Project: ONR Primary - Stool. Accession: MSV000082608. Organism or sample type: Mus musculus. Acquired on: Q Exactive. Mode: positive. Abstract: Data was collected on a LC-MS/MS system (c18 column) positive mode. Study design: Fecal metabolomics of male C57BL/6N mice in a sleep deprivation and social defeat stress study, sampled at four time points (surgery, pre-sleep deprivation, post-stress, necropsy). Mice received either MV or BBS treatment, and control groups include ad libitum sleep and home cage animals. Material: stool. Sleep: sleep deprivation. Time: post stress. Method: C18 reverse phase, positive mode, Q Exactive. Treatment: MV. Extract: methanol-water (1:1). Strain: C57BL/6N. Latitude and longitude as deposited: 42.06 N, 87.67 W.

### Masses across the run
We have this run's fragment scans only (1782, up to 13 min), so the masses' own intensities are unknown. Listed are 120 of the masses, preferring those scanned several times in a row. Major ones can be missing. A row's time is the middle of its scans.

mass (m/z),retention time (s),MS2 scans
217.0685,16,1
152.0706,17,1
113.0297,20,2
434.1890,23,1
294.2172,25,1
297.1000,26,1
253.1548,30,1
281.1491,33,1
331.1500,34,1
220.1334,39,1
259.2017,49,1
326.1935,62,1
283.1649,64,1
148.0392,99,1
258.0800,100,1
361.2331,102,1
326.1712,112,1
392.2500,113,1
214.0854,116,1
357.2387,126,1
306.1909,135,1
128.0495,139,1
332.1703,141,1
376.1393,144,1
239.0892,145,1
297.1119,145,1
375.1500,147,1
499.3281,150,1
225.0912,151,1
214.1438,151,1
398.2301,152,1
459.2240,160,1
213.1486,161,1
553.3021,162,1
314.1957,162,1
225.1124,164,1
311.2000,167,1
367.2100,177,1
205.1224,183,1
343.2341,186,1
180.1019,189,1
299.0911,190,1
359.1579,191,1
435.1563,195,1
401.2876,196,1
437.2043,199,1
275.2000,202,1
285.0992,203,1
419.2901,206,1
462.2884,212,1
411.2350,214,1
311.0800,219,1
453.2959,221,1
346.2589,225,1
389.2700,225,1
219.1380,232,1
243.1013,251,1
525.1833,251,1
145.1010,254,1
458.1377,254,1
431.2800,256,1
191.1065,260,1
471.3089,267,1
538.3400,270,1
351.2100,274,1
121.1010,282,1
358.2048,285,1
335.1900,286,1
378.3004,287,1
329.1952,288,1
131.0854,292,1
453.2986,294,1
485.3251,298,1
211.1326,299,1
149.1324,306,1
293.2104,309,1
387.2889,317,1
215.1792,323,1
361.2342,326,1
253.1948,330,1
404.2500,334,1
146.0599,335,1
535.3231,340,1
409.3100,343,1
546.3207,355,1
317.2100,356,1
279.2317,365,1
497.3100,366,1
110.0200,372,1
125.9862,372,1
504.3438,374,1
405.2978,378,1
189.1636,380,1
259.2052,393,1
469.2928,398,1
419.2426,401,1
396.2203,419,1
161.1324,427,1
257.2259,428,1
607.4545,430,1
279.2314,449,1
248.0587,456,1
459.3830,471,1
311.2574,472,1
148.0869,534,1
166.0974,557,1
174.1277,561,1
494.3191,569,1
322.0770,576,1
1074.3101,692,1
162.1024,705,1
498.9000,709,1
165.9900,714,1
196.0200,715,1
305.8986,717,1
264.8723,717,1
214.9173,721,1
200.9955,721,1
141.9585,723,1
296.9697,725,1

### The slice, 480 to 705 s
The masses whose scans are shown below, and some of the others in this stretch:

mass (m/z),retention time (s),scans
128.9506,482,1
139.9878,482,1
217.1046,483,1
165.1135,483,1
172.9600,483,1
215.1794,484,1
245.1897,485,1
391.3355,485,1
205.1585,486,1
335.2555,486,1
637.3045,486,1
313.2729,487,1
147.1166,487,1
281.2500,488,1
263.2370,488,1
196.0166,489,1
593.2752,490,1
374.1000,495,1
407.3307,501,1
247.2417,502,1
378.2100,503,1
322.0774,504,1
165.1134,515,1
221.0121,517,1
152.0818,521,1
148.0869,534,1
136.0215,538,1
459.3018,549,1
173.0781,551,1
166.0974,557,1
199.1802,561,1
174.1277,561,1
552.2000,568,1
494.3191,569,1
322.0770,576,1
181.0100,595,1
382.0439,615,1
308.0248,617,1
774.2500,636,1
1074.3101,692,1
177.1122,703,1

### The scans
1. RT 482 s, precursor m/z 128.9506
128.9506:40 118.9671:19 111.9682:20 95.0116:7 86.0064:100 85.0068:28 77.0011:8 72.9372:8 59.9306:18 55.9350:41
Reads as inorganic or metal-containing ion. A better scan would help confirm this.

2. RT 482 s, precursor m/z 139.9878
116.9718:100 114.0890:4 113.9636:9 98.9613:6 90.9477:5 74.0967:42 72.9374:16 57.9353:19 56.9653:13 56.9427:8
Reads as inorganic or metal-containing ion. A better scan would help confirm this.

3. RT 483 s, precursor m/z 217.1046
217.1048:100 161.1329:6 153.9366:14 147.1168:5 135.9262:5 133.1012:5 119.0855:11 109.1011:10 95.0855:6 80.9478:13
Reads as inorganic or metal-containing ion. A better scan would help confirm this.

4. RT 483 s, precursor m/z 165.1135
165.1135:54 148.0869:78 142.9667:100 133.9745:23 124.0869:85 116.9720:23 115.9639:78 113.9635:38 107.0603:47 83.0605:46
Ion formula probably C8H13N4+.

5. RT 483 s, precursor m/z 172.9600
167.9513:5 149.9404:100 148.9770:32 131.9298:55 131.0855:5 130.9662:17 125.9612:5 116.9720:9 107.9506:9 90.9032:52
Reads as inorganic or metal-containing ion.

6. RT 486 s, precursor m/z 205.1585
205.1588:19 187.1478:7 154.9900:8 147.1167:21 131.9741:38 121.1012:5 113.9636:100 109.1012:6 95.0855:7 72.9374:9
The ion is C14H21O+. Much of the strong signal is not assigned to this ion.

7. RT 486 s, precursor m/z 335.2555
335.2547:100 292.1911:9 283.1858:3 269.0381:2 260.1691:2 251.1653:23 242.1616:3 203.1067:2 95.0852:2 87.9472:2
Ion formula probably C17H31N6O+. A better scan would help confirm this.

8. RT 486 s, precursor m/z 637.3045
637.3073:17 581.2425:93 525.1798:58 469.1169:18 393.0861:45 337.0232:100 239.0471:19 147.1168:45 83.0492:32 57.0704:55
Ion formula probably C33H51O8P2+.
Candidates for C33H50O8P2 [M+H]+, with the chance of each: CC(C)(C)c1ccc(OP2(=O)OCC3(CO2)COP(=O)(Oc2ccc(C(C)(C)C)cc2C(C)(C)C)OC3)c(C(C)(C)C)c1: 0.49; none of these: 0.51
Assigned peaks: 57.0704 C4H9+; 83.0492 C5H7O+; 147.1168 C11H15+; 239.0471 C11H12O4P+; 337.0232 C11H15O8P2+; 393.0861 C15H23O8P2+; 469.1169 C21H27O8P2+; 525.1798 C25H35O8P2+; 581.2425 C29H43O8P2+ loss of C4H8; 637.3073 C33H51O8P2+ precursor

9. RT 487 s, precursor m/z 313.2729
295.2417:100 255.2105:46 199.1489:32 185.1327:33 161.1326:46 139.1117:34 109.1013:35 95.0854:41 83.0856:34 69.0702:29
C19H37O3+; most likely C19H36O3 as [M+H]+. No structure assigned.
Assigned peaks: 69.0702 C5H9+; 83.0856 C6H11+; 95.0854 C7H11+; 109.1013 C8H13+; 139.1117 C9H15O+; 161.1326 C12H17+

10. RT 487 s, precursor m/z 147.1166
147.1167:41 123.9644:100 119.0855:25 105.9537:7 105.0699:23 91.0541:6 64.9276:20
Ion formula probably C11H15+. Much of the strong signal is not assigned to this ion.

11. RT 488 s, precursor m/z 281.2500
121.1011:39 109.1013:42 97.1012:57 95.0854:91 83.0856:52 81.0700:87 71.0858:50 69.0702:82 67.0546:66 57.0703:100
Low-mass fragments fit 81.0700 C6H9+, 71.0858 C5H11+, 69.0702 C5H9+, 67.0546 C5H7+, 57.0703 C4H9+.

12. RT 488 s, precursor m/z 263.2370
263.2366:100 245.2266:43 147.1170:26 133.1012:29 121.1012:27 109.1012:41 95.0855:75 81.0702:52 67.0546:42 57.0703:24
The ion is C18H31O+. Likely class: Fatty Acyls.
Assigned peaks: 57.0703 C4H9+; 67.0546 C5H7+; 81.0702 C6H9+; 95.0855 C7H11+; 109.1012 C8H13+; 121.1012 C9H13+; 133.1012 C10H13+; 147.1170 C11H15+; 245.2266 C18H29+ loss of H2O; 263.2366 C18H31O+ precursor

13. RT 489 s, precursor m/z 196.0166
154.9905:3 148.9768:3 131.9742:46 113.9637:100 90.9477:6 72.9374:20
Reads as inorganic or metal-containing ion.

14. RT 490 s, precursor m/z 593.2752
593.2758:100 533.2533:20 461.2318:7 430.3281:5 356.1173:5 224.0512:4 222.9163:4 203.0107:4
Losses from the precursor: C2H4O2 to 533.2533, C5H8O4 to 461.2318.

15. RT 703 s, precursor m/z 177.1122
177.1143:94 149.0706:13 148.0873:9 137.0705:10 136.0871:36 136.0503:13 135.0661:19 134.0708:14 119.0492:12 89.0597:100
The ion is C8H17O4+.
Assigned peaks: 89.0597 C4H9O2+ loss of C4H8O2; 135.0661 C5H11O4+ loss of C3H6

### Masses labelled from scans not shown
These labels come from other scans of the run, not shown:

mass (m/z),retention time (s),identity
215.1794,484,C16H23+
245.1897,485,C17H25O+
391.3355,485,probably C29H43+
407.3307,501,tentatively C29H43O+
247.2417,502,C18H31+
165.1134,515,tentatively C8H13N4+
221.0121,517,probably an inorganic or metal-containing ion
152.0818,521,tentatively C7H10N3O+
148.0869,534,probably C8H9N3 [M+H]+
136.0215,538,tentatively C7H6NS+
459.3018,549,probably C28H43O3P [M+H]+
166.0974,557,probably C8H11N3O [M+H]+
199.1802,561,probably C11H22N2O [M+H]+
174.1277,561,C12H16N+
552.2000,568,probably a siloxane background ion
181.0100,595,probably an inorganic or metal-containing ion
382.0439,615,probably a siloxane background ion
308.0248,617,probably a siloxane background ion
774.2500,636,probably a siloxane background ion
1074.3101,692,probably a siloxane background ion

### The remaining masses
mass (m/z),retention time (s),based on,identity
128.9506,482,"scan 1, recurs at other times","probably an inorganic or metal-containing ion (perhaps background, or a peak's tail)"
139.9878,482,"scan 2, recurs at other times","probably an inorganic or metal-containing ion (perhaps background, or a peak's tail)"
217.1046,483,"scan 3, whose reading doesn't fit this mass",unknown
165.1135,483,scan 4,tentatively C8H13N4+
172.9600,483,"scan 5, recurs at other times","probably an inorganic or metal-containing ion (perhaps background, or a peak's tail)"
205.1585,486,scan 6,probably C14H21O+ (the spectrum may be mixed)
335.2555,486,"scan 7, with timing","tentatively C17H31N6O+, though it may just be [M+Na]+ of the molecule that gives 313.2729 (C19H36O3)"
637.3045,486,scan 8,tentatively C33H51O8P2+
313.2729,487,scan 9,probably C19H36O3 [M+H]+
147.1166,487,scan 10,tentatively C11H15+ (the spectrum may be mixed)
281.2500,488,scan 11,unknown
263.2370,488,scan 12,C18H31O+
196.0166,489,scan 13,probably an inorganic or metal-containing ion
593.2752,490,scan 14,unknown
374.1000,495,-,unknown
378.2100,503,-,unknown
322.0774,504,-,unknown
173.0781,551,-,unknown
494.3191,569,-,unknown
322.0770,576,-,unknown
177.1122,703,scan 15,C8H17O4+